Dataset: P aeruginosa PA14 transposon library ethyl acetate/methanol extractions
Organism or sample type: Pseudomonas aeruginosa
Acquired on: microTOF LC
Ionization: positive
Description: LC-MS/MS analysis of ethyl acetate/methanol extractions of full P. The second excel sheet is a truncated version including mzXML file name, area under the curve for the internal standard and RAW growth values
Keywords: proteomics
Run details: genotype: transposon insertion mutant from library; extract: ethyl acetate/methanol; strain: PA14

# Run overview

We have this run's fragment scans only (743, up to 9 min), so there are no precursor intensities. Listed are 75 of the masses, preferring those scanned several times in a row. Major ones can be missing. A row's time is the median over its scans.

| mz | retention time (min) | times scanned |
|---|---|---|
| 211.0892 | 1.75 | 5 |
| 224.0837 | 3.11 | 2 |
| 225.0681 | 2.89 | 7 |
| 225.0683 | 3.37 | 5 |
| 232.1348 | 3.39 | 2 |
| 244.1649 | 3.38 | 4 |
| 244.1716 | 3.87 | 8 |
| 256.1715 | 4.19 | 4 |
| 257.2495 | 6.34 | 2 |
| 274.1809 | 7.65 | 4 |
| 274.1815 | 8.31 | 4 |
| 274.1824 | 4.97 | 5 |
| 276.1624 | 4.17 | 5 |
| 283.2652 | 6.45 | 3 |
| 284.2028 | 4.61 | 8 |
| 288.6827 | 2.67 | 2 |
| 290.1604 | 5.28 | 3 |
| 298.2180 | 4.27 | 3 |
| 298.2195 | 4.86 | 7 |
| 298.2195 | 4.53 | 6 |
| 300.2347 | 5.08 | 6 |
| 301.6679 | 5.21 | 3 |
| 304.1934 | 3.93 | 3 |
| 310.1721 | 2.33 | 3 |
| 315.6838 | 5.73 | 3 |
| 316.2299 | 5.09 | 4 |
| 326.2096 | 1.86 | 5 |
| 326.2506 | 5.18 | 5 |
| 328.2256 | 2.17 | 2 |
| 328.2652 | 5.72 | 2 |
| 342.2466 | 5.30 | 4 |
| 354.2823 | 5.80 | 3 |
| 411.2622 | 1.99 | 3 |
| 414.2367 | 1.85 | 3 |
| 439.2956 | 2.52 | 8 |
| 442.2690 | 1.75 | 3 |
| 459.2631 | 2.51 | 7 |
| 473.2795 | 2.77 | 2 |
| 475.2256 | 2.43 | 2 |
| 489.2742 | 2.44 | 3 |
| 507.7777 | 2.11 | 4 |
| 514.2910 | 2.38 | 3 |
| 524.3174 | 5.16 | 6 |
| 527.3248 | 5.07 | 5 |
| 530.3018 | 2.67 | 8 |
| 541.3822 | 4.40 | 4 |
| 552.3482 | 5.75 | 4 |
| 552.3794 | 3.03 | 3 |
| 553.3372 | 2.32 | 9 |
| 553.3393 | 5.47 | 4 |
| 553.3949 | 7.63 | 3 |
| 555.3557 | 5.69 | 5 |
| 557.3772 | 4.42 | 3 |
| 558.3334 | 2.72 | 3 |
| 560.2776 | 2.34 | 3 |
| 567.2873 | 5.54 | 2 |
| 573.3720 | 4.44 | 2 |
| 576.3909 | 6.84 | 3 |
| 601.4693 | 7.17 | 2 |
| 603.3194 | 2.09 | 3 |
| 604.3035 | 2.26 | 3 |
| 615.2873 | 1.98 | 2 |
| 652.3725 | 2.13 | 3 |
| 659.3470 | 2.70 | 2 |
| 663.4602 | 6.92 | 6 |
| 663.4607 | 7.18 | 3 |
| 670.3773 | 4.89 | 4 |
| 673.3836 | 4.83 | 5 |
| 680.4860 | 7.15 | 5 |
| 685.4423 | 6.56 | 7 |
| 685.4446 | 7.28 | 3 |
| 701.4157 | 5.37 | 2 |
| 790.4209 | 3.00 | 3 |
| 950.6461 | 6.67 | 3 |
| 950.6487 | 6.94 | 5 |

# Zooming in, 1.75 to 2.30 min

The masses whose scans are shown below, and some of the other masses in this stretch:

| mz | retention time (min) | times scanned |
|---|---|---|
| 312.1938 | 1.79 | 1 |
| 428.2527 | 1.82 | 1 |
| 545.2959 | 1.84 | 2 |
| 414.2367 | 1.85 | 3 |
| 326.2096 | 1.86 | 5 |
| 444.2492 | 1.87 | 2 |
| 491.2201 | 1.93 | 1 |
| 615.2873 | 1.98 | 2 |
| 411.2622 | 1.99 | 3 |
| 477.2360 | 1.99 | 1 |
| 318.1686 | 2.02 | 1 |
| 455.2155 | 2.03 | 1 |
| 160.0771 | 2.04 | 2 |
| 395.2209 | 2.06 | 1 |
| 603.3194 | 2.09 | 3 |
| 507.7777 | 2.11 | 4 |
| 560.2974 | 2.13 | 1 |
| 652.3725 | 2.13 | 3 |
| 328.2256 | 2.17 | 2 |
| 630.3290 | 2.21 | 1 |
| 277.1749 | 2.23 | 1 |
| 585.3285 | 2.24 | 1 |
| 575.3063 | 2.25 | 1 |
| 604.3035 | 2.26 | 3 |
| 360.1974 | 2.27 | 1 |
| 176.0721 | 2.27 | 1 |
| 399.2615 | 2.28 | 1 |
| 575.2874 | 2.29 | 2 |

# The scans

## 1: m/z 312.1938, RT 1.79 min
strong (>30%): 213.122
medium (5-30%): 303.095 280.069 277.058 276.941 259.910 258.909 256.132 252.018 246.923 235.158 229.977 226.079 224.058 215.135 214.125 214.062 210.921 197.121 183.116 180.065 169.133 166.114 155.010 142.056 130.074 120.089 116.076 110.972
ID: [M+H]+ of C15H25N3O4; a weak lead is Val-pro-pro, CC(C)C(N)C(=O)N1CCCC1C(=O)N1CCCC1C(=O)O or something close to it. This scan alone may not settle the call. Estimated probability 0.56.
Peak formulas, by exact mass:
213.122 C10H17N2O3+ loss of C5H9NO
183.116 C14H15+
180.065 C9H10NO3+
169.133 C9H17N2O+
155.010 C5H3N2O4+
Chance of each structure for C15H25N3O4 [M+H]+:
Val-pro-pro, CC(C)C(N)C(=O)N1CCCC1C(=O)N1CCCC1C(=O)O 0.31
CCCC(N)C(=O)N1CCCC1C(=O)N1CCCC1C(=O)O (in silico) 0.04
not listed 0.65

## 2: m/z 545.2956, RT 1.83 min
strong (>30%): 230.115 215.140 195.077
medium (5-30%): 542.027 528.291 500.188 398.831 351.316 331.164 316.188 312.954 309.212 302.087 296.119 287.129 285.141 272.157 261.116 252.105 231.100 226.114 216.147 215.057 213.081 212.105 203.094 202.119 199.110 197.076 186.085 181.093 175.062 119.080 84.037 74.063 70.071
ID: Likely formula C23H40N6O9 ([M+H]+, ion C23H41N6O9+). Estimated probability 0.91. Class: Carboxylic acids and derivatives. This scan alone may not settle the call.
Peak formulas, by exact mass:
331.164 C13H23N4O6+
309.212 C12H29N4O5+
302.087 C12H16NO8+
272.157 C7H22N5O6+
230.115 C9H16N3O4+
226.114 C5H16N5O5+
215.140 C10H19N2O3+
213.081 C4H13N4O6+
202.119 C8H16N3O3+
195.077 C9H11N2O3+
181.093 C4H13N4O4+
175.062 C8H7N4O+
119.080 C4H11N2O2+
Chance of each structure for C23H40N6O9 [M+H]+:
CC(C)C(NC(=O)C1CCCN1C(=O)C(NC(=O)C(CCC(N)=O)NC(=O)C(N)C(C)O)C(C)O)C(=O)O (in silico) 0.19
not listed 0.81

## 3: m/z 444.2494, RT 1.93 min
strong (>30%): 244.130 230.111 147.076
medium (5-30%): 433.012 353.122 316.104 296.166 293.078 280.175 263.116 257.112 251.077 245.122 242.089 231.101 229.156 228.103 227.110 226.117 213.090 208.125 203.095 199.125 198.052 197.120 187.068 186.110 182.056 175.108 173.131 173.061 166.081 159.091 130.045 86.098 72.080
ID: Likely formula C19H33N5O7 ([M+H]+, ion C19H34N5O7+). This scan alone may not settle the call. Estimated probability 0.89.
Peak formulas, by exact mass:
257.112 C11H17N2O5+
245.122 C9H17N4O4+
244.130 C10H18N3O4+
242.089 C8H12N5O4+
231.101 C14H15O3+
229.156 C11H21N2O3+
228.103 C14H14NO2+
227.110 C8H19O7+
213.090 C14H13O2+
182.056 C7H8N3O3+
175.108 C7H15N2O3+
173.131 C13H17+
173.061 C11H9O2+
166.081 C4H12N3O4+
159.091 C10H11N2+
147.076 C5H11N2O3+
72.080 C4H10N+
Chance of each structure for C19H33N5O7 [M+H]+:
CC(C)C(NC(=O)C(N)C(C)O)C(=O)N1CCCC1C(=O)NC(CCC(N)=O)C(=O)O (in silico) 0.06
CCC(C)C(NC(=O)C(N)CO)C(=O)N1CCCC1C(=O)NC(CCC(N)=O)C(=O)O (in silico) 0.04
not listed 0.90

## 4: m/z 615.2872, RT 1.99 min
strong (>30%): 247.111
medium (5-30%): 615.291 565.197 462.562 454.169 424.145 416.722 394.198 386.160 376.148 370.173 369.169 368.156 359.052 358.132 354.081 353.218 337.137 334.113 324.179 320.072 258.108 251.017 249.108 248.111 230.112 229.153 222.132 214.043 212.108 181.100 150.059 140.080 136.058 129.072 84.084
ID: Likely formula C26H42N6O9S ([M+H]+, ion C26H43N6O9S+). Estimated probability 0.82. Class: Polypeptides. This scan alone may not settle the call.
Peak formulas, by exact mass:
359.052 C13H15N2O8S+
230.112 C9H16N3O4+
229.153 C11H21N2O3+
150.059 C5H12NO2S+
Chance of each structure for C26H42N6O9S [M+H]+:
CSCCC(NC(=O)C1CCCN1C(=O)C(CCC(=O)O)NC(=O)C(CCCCN)NC(=O)C1CCC(=O)N1)C(=O)O (in silico) 0.19
not listed 0.81

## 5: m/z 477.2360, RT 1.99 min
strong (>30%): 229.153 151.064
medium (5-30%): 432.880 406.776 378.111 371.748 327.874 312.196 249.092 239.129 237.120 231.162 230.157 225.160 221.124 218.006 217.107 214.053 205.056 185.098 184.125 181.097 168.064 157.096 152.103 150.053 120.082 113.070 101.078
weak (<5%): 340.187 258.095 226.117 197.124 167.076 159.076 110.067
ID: Likely formula C20H36N4O7S ([M+H]+, ion C20H37N4O7S+). This scan alone may not settle the call. Estimated probability 0.78.
Peak formulas, by exact mass:
237.120 C7H17N4O5+
229.153 C11H21N2O3+
226.117 C10H16N3O3+
225.160 C12H21N2O2+
221.124 C7H17N4O4+
214.053 C9H12NO3S+
197.124 C5H17N4O4+
181.097 C9H13N2O2+
159.076 C6H11N2O3+
157.096 C7H13N2O2+
152.103 C4H14N3O3+
120.082 C8H10N+
113.070 C5H9N2O+
Chance of each structure for C20H36N4O7S [M+H]+:
CCC(C)C(NC(=O)C1CCCN1C(=O)C(CCS(C)=O)NC(=O)C(N)C(C)O)C(=O)O (in silico) 0.07
CC(C)CC(NC(=O)C1CCCN1C(=O)C(CCS(C)=O)NC(=O)C(N)C(C)O)C(=O)O (in silico) 0.03
not listed 0.90

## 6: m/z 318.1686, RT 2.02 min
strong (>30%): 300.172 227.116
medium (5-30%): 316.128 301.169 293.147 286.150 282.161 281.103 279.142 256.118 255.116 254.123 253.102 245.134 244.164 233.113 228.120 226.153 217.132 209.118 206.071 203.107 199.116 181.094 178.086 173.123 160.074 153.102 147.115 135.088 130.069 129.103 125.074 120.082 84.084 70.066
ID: Tentative composition C18H24NO4+. This scan alone may not settle the call. Some main peaks are unassigned, so the spectrum may be mixed.

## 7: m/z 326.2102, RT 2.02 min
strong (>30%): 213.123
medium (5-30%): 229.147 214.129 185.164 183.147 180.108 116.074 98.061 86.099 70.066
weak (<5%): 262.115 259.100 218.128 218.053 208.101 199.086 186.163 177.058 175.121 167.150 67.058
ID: [M+H]+ of C16H27N3O4; a weak lead is Ile-Pro-Pro, CCC(C)C(N)C(=O)N1CCCC1C(=O)N1CCCC1C(=O)O or something close to it. Estimated probability 0.51. Class: Polypeptides.
Peak formulas, by exact mass:
213.123 C10H17N2O3+
185.164 C10H21N2O+
183.147 C10H19N2O+
98.061 C5H8NO+
70.066 C4H8N+
Chance of each structure for C16H27N3O4 [M+H]+:
Ile-Pro-Pro, CCC(C)C(N)C(=O)N1CCCC1C(=O)N1CCCC1C(=O)O 0.32
Leu-Pro-Pro, CC(C)CC(N)C(=O)N1CCCC1C(=O)N1CCCC1C(=O)O 0.26
not listed 0.42

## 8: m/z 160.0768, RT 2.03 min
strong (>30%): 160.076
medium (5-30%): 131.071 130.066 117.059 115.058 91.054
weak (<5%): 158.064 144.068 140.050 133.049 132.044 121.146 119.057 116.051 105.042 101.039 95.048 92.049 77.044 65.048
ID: Likely formula C10H9NO ([M+H]+, ion C10H10NO+). Estimated probability 0.80.
Peak formulas, by exact mass:
160.076 precursor
132.044 C8H6NO+ loss of C2H4
130.066 C9H8N+ loss of CH2O
116.051 C8H6N+ loss of C2H4O
101.039 C8H5+ loss of C2H5NO
95.048 C6H7O+ loss of C4H3N
92.049 C6H6N+ loss of C4H4O
91.054 C7H7+ loss of C3H3NO
Chance of each structure for C10H9NO [M+H]+:
Hydroxymethylquinoline, Cc1cc(O)c2ccccc2n1 0.19
1-methyl-2-quinolinone, Cn1c(=O)ccc2ccccc21 0.10
4-prop-2-enyl-1,2-benzoxazole, C=CCc1cccc2oncc12 0.04
not listed 0.67

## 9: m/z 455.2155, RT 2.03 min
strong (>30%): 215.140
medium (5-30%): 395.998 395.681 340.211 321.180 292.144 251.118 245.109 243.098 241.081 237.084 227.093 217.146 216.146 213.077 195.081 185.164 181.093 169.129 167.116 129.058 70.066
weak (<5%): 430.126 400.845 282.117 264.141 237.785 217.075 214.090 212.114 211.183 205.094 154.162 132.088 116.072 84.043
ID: Likely formula C20H30N4O8 ([M+H]+, ion C20H31N4O8+). This scan alone may not settle the call. Estimated probability 0.85.
Peak formulas, by exact mass:
340.211 C18H30NO5+
292.144 C18H18N3O+
282.117 C10H20NO8+
243.098 C10H15N2O5+
241.081 C10H13N2O5+
237.084 C6H13N4O6+
215.140 C10H19N2O3+
212.114 C7H18NO6+
211.183 C12H23N2O+
205.094 C6H13N4O4+
195.081 C14H11O+
185.164 C10H21N2O+
181.093 C4H13N4O4+
116.072 C5H10NO2+
70.066 C4H8N+
Chance of each structure for C20H30N4O8 [M+H]+:
CC(C)C(NC(=O)C1CCCN1C(=O)C(CCC(=O)O)NC(=O)C1CCC(=O)N1)C(=O)O (in silico) 0.13
not listed 0.87

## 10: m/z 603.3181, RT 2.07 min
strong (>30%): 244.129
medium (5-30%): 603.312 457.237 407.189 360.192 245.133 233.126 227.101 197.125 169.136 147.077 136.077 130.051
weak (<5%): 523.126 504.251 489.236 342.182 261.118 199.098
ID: Likely CC(C)C(N)C(=O)N1CCCC1C(=O)NC(Cc1ccc(O)cc1)C(=O)N1CCCC1C(=O)NC(CCC(N)=O)C(=O)O or a close isomer (C29H42N6O8, [M+H]+). Estimated probability 0.76. Class: Polypeptides.
Peak formulas, by exact mass:
603.312 precursor
244.129 C10H18N3O4+
197.125 C5H17N4O4+
147.077 C5H11N2O3+
136.077 C8H10NO+
130.051 C5H8NO3+

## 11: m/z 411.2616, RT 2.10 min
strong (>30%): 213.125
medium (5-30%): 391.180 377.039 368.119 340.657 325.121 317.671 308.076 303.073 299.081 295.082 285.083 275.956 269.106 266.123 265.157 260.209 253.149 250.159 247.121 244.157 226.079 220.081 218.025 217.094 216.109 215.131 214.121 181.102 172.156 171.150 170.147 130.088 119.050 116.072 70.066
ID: [M+H]+ of C20H34N4O5; a weak lead is CC(C)C(N)C(=O)NC(C(=O)N1CCCC1C(=O)N1CCCC1C(=O)O)C(C)C or something close to it. This scan alone may not settle the call. Estimated probability 0.64.
Peak formulas, by exact mass:
253.149 C8H21N4O5+
250.159 C18H20N+
217.094 C7H13N4O4+
181.102 C14H13+
171.150 C9H19N2O+
119.050 C8H7O+
116.072 C5H10NO2+
70.066 C4H8N+

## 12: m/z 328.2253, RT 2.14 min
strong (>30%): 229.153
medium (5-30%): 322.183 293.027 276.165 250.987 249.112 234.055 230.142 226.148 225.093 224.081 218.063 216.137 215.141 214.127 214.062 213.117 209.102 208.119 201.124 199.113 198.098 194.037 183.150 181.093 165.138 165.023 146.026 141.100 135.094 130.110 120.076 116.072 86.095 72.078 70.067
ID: Tentative composition C16H30N3O4+. Estimated probability 0.56.
Peak formulas, by exact mass:
229.153 C11H21N2O3+ loss of C5H9NO
216.137 C14H18NO+
201.124 C9H17N2O3+
199.113 C14H15O+
183.150 C10H19N2O+
165.138 C10H17N2+
141.100 C7H13N2O+
120.076 C3H10N3O2+
116.072 C5H10NO2+
86.095 C5H12N+
70.067 C4H8N+
Chance of each structure for C16H29N3O4 [M+H]+:
Diprotin B, CC(C)CC(NC(=O)C1CCCN1C(=O)C(N)C(C)C)C(=O)O 0.15
CCC(C)C(NC(=O)C1CCCN1C(=O)C(N)C(C)C)C(=O)O 0.11
Ile-Pro-Val, CCC(C)C(N)C(=O)N1CCCC1C(=O)NC(C(=O)O)C(C)C 0.06
not listed 0.68

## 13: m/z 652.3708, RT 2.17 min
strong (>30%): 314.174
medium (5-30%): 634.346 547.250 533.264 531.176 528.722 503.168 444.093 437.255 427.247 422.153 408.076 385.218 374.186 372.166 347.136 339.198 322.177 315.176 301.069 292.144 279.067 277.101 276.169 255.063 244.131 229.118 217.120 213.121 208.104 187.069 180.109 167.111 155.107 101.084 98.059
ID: Likely formula C30H49N7O9 ([M+H]+, ion C30H50N7O9+). This scan alone may not settle the call. Estimated probability 0.84.
Peak formulas, by exact mass:
533.264 C26H37N4O8+
422.153 C19H24N3O8+
292.144 C18H18N3O+
208.104 C5H14N5O4+
155.107 C9H15O2+
98.059 C5H8NO+
Chance of each structure for C30H49N7O9 [M+H]+:
CC(C)CC(NC(=O)C1CCCN1C(=O)C(N)CCC(N)=O)C(=O)N1CCCC1C(=O)N1CCCC1C(=O)NC(C(=O)O)C(C)O (in silico) 0.11
not listed 0.89

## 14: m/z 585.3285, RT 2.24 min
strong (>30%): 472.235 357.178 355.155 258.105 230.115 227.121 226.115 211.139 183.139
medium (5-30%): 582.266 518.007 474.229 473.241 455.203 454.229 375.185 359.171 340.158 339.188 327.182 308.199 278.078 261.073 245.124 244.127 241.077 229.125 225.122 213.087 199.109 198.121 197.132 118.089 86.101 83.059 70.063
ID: Likely formula C26H44N6O9 ([M+H]+, ion C26H45N6O9+). This scan alone may not settle the call. Estimated probability 0.90.
Peak formulas, by exact mass:
474.229 C23H32N5O6+
472.235 C20H34N5O8+
455.203 C21H31N2O9+
357.178 C15H25N4O6+
355.155 C10H23N6O8+
327.182 C17H27O6+
278.078 C12H12N3O5+
245.124 C9H17N4O4+
226.115 C5H16N5O5+
211.139 C6H19N4O4+
199.109 C9H15N2O3+
197.132 C15H17+
183.139 C11H19O2+
83.059 C4H7N2+
70.063 C4H8N+
Chance of each structure for C26H44N6O9 [M+H]+:
CCC(C)C(N)C(=O)N1CCCC1C(=O)NC(CCC(N)=O)C(=O)NC(CCC(=O)O)C(=O)NC(C(=O)O)C(C)C (in silico) 0.06
CC(C)CC(N)C(=O)N1CCCC1C(=O)NC(CCC(N)=O)C(=O)NC(CCC(=O)O)C(=O)NC(C(=O)O)C(C)C (in silico) 0.04
not listed 0.90

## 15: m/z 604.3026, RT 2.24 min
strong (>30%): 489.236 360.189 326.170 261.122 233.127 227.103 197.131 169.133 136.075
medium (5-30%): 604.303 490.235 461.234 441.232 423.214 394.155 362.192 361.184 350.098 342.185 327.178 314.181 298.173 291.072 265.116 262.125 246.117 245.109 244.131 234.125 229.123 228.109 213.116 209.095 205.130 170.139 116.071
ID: Likely beta-casochemotide-1, CC(C)C(NC(=O)C1CCCN1C(=O)C(N)Cc1ccc(O)cc1)C(=O)NC(CCC(=O)O)C(=O)N1CCCC1C(=O)O or a close isomer (C29H41N5O9, [M+H]+). Estimated probability 0.72. Class: Polypeptides.
Peak formulas, by exact mass:
604.303 precursor
490.235 C28H32N3O5+
489.236 C24H33N4O7+
461.234 C23H33N4O6+
394.155 C13H24N5O9+
350.098 C15H16N3O7+
246.117 C8H16N5O4+
234.125 C12H16N3O2+
229.123 C15H17O2+
227.103 C10H15N2O4+
209.095 C15H13O+
205.130 C7H17N4O3+
197.131 C15H17+
169.133 C9H17N2O+
136.075 C8H10NO+
116.071 C5H10NO2+

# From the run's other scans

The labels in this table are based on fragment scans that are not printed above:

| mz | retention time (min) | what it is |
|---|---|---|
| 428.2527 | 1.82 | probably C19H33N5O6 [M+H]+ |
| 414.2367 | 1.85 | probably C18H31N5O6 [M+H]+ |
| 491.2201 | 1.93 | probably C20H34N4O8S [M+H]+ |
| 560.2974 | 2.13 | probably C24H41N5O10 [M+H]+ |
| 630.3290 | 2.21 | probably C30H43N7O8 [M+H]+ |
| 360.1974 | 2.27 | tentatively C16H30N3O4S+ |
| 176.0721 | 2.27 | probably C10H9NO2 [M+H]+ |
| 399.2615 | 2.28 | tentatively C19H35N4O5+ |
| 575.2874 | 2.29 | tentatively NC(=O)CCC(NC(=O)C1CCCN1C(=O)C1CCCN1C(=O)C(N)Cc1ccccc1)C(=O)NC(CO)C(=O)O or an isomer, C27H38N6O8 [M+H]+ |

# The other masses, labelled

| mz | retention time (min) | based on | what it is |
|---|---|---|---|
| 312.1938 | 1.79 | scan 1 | tentatively Val-pro-pro or an isomer, C15H25N3O4 [M+H]+ |
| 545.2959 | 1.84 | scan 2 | probably C23H40N6O9 [M+H]+ |
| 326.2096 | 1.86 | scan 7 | tentatively Ile-Pro-Pro or an isomer, C16H27N3O4 [M+H]+ |
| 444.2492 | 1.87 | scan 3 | probably C19H33N5O7 [M+H]+ |
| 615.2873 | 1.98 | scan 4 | probably C26H42N6O9S [M+H]+ |
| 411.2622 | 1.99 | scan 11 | tentatively CC(C)C(N)C(=O)NC(C(=O)N1CCCC1C(=O)N1CCCC1C(=O)O)C(C)C or an isomer, C20H34N4O5 [M+H]+ |
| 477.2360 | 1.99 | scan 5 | probably C20H36N4O7S [M+H]+ |
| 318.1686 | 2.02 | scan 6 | tentatively C18H24NO4+ (the spectrum may be mixed) |
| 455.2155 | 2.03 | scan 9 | probably C20H30N4O8 [M+H]+ |
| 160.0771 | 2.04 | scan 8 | probably C10H9NO [M+H]+ |
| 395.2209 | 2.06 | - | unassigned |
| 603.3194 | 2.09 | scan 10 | likely CC(C)C(N)C(=O)N1CCCC1C(=O)NC(Cc1ccc(O)cc1)C(=O)N1CCCC1C(=O)NC(CCC(N)=O)C(=O)O or an isomer, C29H42N6O8 [M+H]+ |
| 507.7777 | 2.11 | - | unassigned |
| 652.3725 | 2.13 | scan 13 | probably C30H49N7O9 [M+H]+ |
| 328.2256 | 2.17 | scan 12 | tentatively C16H30N3O4+ |
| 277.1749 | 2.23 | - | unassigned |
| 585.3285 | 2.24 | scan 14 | probably C26H44N6O9 [M+H]+ |
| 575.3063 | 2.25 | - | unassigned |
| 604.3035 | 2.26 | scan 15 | likely beta-casochemotide-1 or an isomer, C29H41N5O9 [M+H]+ |